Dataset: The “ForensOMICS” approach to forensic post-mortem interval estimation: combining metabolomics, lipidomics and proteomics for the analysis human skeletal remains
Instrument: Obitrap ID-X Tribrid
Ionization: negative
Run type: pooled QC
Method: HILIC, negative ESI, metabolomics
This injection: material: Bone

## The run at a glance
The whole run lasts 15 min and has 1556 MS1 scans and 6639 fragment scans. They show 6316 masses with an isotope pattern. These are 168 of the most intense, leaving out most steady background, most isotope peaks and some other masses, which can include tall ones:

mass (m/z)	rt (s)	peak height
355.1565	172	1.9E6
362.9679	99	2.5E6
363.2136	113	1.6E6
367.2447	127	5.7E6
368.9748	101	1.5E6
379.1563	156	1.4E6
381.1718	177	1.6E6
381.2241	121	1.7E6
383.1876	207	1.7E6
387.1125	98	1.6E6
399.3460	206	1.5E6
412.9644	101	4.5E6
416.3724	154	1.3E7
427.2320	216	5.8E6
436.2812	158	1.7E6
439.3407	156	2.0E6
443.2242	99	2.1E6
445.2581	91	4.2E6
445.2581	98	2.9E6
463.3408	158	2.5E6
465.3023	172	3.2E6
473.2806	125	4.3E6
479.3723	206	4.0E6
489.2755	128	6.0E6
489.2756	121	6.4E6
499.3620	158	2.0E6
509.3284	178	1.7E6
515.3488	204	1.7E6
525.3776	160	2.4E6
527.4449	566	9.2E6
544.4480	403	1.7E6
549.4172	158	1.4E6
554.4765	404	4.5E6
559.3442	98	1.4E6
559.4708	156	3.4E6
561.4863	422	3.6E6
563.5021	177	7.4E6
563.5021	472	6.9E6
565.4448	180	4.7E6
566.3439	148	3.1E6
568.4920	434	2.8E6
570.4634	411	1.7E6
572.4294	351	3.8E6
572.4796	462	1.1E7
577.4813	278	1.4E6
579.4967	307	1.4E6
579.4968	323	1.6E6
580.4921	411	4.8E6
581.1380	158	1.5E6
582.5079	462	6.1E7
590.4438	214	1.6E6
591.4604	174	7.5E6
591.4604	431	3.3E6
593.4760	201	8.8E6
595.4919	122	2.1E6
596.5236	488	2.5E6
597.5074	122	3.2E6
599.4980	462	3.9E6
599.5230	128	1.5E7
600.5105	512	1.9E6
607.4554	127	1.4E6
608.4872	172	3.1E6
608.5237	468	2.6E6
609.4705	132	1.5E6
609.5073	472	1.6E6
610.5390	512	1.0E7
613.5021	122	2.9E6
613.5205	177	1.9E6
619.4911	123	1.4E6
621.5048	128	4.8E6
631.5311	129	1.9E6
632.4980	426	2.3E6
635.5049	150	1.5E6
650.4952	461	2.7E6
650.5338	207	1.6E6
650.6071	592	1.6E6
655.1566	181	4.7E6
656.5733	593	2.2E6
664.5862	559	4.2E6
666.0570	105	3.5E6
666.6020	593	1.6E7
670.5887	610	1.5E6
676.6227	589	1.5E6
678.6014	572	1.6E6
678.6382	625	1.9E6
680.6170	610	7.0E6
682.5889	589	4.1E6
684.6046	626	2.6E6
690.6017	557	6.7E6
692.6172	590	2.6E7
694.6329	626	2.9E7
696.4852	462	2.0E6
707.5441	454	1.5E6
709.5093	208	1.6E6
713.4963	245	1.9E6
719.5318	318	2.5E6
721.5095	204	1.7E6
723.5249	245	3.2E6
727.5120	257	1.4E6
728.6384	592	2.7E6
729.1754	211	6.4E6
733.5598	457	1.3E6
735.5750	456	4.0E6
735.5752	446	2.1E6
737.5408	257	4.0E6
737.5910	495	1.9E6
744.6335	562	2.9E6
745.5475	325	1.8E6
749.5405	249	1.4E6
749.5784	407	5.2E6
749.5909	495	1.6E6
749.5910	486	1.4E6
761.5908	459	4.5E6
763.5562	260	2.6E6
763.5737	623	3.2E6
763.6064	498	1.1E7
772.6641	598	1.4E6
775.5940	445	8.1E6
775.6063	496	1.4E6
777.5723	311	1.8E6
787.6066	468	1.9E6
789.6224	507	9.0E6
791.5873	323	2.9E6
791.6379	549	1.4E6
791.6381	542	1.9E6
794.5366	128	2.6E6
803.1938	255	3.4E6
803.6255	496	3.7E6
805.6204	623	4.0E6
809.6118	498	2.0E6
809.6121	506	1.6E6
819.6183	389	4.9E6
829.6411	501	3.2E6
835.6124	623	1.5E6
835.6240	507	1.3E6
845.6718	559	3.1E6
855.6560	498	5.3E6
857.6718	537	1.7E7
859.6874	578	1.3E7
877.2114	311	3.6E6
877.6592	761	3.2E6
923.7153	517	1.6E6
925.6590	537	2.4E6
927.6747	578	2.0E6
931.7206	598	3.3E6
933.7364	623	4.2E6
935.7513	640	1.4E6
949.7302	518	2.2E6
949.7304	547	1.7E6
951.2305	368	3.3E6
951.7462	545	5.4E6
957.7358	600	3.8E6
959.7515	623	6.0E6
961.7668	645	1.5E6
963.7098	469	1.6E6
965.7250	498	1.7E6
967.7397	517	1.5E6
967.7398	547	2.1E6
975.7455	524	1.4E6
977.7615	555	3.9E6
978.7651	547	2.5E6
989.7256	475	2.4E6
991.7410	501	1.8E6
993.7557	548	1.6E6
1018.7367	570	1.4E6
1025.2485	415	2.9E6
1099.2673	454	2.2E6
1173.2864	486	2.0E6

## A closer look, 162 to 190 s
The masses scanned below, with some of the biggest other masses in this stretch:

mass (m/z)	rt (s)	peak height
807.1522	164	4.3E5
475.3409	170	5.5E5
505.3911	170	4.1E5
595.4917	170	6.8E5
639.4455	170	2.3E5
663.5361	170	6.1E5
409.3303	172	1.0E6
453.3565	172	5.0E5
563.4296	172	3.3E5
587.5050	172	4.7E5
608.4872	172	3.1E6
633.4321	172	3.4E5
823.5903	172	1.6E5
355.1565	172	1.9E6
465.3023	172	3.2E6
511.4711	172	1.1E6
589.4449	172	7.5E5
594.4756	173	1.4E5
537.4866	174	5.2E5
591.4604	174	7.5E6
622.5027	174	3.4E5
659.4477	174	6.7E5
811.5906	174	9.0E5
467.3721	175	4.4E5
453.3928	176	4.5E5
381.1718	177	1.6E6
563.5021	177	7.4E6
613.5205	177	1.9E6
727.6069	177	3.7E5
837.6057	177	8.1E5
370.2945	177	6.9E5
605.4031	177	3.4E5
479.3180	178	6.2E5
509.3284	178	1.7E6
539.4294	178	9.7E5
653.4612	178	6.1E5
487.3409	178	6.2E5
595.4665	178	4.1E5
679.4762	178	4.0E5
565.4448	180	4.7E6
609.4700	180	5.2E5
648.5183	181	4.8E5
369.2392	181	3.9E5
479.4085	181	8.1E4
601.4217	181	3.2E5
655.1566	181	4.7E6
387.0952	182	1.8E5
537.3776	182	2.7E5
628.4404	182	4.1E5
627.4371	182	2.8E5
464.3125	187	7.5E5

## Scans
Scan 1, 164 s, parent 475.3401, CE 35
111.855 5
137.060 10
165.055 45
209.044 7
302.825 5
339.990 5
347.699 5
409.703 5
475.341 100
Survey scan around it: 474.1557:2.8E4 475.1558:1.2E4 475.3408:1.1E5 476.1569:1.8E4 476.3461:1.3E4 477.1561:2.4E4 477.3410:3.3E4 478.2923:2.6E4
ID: The ion is C29H47O5-. Confidence 0.99.
Peak formulas, by exact mass: 137.060: C8H9O2-; 165.055: C9H9O3-; 209.044: C10H9O5-; 475.341: C29H47O5- precursor

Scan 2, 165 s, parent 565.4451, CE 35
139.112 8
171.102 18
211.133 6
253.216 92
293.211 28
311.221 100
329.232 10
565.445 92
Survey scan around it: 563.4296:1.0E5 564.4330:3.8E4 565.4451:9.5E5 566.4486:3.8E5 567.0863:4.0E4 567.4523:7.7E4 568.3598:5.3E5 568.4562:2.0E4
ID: The ion is C34H61O6-. Confidence 0.98.
Peak formulas, by exact mass: 139.112: C9H15O-; 171.102: C9H15O3-; 211.133: C12H19O3-; 253.216: C16H29O2-; 293.211: C18H29O3-; 311.221: C18H31O4-; 329.232: C18H33O5-; 565.445: C34H61O6- precursor

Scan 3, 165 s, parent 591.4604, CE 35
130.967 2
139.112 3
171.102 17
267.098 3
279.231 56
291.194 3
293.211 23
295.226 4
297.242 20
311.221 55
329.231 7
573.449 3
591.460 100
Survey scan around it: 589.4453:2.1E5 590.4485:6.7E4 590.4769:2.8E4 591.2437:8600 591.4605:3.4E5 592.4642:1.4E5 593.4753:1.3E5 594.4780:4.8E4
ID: The ion is C36H63O6-. Confidence 0.99. Likely class: Fatty Acyls.
Peak formulas, by exact mass: 139.112: C9H15O-; 171.102: C9H15O3-; 279.231: C18H31O2-; 291.194: C18H27O3-; 293.211: C18H29O3-; 295.226: C18H31O3-; 297.242: C18H33O3-; 311.221: C18H31O4-; 329.231: C18H33O5-; 573.449: C36H61O5- loss of H2O; 591.460: C36H63O6- precursor

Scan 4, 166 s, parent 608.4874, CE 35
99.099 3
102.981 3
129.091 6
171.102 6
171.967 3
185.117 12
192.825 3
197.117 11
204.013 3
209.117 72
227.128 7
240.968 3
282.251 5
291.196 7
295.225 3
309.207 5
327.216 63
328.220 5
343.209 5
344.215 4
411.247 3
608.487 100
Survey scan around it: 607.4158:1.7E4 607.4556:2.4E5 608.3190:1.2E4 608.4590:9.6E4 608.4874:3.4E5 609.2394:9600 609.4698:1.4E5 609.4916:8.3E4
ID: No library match. Tentative formulas, best first: C36H66NO6-, score 0.74. Under C36H66NO6-: assigned product ions: 343.209 C18H31O6-, 327.216 C18H31O5-, 309.207 C18H29O4-, 295.225 C18H31O3-, 291.196 C18H27O3-, 227.128 C12H19O4-, 209.117 C12H17O3-, 197.117 C11H17O3-, 185.117 C10H17O3-, 171.102 C9H15O3-, 129.091 C7H13O2-.

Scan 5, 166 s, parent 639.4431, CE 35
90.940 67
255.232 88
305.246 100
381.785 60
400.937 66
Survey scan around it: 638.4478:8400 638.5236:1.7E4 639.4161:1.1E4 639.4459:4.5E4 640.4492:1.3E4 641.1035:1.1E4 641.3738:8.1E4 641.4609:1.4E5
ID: The ion is C36H63O9-. This scan alone may not settle the call. Some main peaks are unassigned, so the spectrum may be mixed.

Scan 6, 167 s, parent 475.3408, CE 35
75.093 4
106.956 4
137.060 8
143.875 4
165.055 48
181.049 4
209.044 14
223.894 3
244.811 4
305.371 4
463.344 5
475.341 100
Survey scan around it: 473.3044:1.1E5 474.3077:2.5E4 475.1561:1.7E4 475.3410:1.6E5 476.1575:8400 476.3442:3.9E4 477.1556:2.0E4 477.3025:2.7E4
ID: Likely formula C27H50O5 ([M+Na-2H]-, ion C27H48NaO5-). This ion alone may not settle the call. Confidence 0.76.
Peak formulas, by exact mass: 137.060: C8H9O2-; 165.055: C9H9O3-; 475.341: C27H48NaO5- precursor

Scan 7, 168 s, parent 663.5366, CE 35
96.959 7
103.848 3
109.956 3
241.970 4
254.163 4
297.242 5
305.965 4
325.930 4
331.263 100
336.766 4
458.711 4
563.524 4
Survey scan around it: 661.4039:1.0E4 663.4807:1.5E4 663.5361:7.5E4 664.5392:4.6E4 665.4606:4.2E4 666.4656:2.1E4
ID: Tentative composition C44H71O4-. This scan alone may not settle the call. Confidence 0.84.
Peak formulas, by exact mass: 297.242: C18H33O3-; 331.263: C22H35O2-

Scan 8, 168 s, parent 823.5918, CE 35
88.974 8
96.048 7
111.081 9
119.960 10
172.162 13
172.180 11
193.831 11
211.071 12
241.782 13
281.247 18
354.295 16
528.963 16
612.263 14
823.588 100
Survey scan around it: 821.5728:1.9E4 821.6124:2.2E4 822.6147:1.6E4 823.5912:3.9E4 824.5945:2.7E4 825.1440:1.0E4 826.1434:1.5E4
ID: Tentative composition C47H83O11-. This scan alone may not settle the call.

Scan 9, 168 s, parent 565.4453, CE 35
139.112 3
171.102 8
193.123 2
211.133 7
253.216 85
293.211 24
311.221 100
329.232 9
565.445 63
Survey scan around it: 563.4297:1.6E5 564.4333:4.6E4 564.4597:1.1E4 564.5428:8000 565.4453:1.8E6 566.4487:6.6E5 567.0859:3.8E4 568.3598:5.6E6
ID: The ion is C34H61O6-. Confidence 0.98. Likely class: Fatty Acyls.
Peak formulas, by exact mass: 171.102: C9H15O3-; 211.133: C12H19O3-; 253.216: C16H29O2-; 293.211: C18H29O3-; 311.221: C18H31O4-; 329.232: C18H33O5-; 565.445: C34H61O6- precursor

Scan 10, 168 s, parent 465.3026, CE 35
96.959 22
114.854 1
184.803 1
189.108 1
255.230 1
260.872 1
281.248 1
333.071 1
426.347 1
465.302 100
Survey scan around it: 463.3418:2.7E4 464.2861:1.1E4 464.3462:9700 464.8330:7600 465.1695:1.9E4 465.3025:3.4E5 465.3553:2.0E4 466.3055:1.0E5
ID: [M-H]- of C27H46O4S; a weak lead is cholesterol sulfate, CC(C)CCCC(C)C1CCC2C3CC=C4CC(OS(=O)(=O)O)CCC4(C)C3CCC12C or something close to it. Confidence 0.57.
Peak formulas, by exact mass: 96.959: HO4S-; 281.248: C18H33O2-; 465.302: C27H45O4S- precursor
Structure candidates for C27H46O4S [M-H]-, most likely first: cholesterol sulfate, CC(C)CCCC(C)C1CCC2C3CC=C4CC(OS(=O)(=O)O)CCC4(C)C3CCC12C 47%; CC(CCC(C)(C)C)C1CCC2C3CC=C4CC(OS(=O)(=O)O)CCC4(C)C3CCC12C 9%; CC(C)CCCC(C)C1CC2C3CC=C4CC(OS(=O)(=O)O)CCC4(C)C3CCC2(C)C1 6%; not listed 38%

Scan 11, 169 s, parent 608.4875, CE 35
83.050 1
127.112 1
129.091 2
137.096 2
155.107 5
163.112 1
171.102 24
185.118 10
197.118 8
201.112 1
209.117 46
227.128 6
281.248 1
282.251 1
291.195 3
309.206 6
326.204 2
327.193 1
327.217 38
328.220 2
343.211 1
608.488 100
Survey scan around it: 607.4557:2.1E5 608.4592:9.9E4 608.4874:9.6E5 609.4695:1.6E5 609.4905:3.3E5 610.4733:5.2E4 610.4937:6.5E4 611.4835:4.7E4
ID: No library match. Tentative formulas, best first: C36H66NO6-, score 0.72. If right, neutral C36H67NO6, [M-H]-. Under C36H66NO6-: fragment formulas: 327.217 C18H31O5-, 309.206 C18H29O4-, 291.195 C18H27O3-, 227.128 C12H19O4-, 209.117 C12H17O3-, 197.118 C11H17O3-, 185.118 C10H17O3-, 171.102 C9H15O3-, 155.107 C9H15O2-, 137.096 C9H13O-, 129.091 C7H13O2-.

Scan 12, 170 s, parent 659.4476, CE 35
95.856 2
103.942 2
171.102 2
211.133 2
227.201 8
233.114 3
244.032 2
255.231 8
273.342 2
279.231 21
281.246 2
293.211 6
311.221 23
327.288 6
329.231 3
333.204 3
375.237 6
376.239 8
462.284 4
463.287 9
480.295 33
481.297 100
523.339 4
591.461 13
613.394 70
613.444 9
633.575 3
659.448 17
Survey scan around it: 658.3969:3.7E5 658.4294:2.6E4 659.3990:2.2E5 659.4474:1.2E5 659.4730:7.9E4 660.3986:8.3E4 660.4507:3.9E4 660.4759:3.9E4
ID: Tentative composition C37H64NaO8-. This ion alone may not settle the call. Some main peaks are unassigned, so the spectrum may be mixed. The spectrum may be mixed.

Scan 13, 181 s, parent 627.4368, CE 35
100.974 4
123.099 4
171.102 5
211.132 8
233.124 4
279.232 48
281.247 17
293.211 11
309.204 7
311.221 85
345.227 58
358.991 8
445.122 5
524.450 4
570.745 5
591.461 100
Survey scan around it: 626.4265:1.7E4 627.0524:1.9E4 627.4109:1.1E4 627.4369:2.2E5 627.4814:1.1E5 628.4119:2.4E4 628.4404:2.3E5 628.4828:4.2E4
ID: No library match. No formula scored well. Precursor loses HCl to 591.461.

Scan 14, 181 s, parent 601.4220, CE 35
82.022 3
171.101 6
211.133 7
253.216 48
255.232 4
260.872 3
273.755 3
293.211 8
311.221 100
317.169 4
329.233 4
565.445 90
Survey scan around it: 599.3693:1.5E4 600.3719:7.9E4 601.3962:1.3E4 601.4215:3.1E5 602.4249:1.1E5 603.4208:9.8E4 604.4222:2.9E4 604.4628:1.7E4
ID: This mass peaks at the same time as that of scan 2, and the two masses fit one molecule, C34H62O6, as [M-H]- there and [M+Cl]- here. That would make the ion C34H62ClO6-.
Peak formulas, by exact mass: 171.101: C9H15O3-; 211.133: C12H19O3-; 253.216: C16H29O2-; 255.232: C16H31O2-; 293.211: C18H29O3-; 311.221: C18H31O4-; 565.445: C34H61O6- loss of HCl

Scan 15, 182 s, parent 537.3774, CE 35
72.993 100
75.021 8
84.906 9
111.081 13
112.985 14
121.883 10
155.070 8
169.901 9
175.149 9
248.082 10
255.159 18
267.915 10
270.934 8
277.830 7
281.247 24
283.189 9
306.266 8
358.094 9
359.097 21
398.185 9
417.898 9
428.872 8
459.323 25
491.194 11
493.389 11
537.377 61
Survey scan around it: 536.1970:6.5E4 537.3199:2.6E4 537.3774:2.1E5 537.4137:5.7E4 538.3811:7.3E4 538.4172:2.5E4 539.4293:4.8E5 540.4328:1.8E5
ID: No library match. No formula scored well. Precursor loses CO2 to 493.389.

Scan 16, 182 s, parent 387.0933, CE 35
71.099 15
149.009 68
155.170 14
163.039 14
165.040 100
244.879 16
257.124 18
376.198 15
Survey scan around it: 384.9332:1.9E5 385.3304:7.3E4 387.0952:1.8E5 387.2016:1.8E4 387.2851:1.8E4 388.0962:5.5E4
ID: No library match. Tentative formulas, best first: C13H23O11S-, score 0.14.

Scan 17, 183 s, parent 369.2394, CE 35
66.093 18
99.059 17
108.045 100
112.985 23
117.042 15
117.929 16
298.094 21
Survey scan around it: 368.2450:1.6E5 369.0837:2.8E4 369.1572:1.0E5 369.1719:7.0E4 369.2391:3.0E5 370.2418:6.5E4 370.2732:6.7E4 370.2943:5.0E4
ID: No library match. Tentative formulas, best first: C19H33N2O5-, score 0.09.

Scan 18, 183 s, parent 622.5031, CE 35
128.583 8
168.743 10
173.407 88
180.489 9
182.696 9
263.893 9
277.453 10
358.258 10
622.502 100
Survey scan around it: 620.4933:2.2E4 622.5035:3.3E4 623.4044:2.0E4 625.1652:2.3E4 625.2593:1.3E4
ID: Tentative composition C37H68NO6-. This scan alone may not settle the call.

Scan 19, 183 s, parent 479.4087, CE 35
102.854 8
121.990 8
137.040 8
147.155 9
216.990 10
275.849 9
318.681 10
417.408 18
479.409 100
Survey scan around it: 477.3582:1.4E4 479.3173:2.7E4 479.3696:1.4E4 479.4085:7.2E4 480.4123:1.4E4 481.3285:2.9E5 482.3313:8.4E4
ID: Tentative composition C30H55O4-. This scan alone may not settle the call.

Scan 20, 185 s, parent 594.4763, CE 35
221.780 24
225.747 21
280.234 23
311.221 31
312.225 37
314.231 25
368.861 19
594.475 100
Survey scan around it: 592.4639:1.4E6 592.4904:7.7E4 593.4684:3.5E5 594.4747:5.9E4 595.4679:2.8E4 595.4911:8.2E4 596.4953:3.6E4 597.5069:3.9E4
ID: Tentative composition C36H65O6-. The selected precursor is its M+1 isotope peak.

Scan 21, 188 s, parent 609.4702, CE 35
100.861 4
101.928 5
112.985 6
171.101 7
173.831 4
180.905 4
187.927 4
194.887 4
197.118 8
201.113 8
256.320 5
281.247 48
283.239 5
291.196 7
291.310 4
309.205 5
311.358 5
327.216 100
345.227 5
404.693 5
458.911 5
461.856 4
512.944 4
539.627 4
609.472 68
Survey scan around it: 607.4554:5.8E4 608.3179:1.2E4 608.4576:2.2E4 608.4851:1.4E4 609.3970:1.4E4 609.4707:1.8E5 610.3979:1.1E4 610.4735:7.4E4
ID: Tentative composition C36H65O7-. Confidence 0.81.
Peak formulas, by exact mass: 171.101: C9H15O3-; 197.118: C11H17O3-; 201.113: C10H17O4-; 281.247: C18H33O2-; 291.196: C18H27O3-; 309.205: C18H29O4-; 327.216: C18H31O5-; 345.227: C18H33O6-; 609.472: C36H65O7- precursor

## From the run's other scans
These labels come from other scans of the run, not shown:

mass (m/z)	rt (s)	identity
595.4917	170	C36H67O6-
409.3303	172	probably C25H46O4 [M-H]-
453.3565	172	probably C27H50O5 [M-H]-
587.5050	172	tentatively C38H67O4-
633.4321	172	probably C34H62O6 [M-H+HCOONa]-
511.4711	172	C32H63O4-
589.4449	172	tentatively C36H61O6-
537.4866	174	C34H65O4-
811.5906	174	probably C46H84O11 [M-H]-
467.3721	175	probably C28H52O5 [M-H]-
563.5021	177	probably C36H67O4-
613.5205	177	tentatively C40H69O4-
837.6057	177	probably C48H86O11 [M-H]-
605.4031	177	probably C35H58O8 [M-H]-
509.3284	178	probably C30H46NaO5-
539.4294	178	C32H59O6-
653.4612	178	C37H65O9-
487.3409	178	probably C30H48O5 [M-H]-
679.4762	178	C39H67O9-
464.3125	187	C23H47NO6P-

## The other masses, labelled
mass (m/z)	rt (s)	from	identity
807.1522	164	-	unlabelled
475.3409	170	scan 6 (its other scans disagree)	probably C27H50O5 [M+Na-2H]-
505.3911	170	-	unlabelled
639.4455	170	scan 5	probably C36H63O9- (the spectrum may be mixed)
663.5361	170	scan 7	tentatively C44H71O4-
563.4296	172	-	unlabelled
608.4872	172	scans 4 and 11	unlabelled
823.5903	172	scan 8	tentatively C47H83O11-
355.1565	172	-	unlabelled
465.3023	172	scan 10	tentatively cholesterol sulfate or an isomer, C27H46O4S [M-H]-
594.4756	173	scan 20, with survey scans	probably an isotope peak of 591.4604
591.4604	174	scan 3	C36H63O6-
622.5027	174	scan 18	tentatively C37H68NO6-
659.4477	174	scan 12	tentatively C37H64NaO8- (the spectrum may be mixed)
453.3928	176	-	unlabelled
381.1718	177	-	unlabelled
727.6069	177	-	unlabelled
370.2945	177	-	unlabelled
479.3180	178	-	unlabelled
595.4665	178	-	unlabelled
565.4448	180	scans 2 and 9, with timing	probably [M-H]- of the molecule that gives 601.4217 (tentatively C34H62O6)
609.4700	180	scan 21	tentatively C36H65O7-
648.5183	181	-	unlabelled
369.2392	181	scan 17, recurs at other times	unlabelled (perhaps background, or a peak's tail)
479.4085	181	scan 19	tentatively C30H55O4-
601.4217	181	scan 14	tentatively C34H62ClO6-, which with 565.4448 and 628.4404 fits [M+Cl]- of C34H62O6
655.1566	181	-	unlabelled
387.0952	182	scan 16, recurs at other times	unlabelled (perhaps background, or a peak's tail)
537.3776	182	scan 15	unlabelled
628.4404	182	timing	probably [M+NO3]- of the molecule that gives 601.4217 (tentatively C34H62O6)
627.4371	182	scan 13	unlabelled

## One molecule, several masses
- At 181 s, 3 masses probably come from one molecule, C34H62O6: 601.4217 [M+Cl]-, 565.4448 [M-H]- and 628.4404 [M+NO3]-.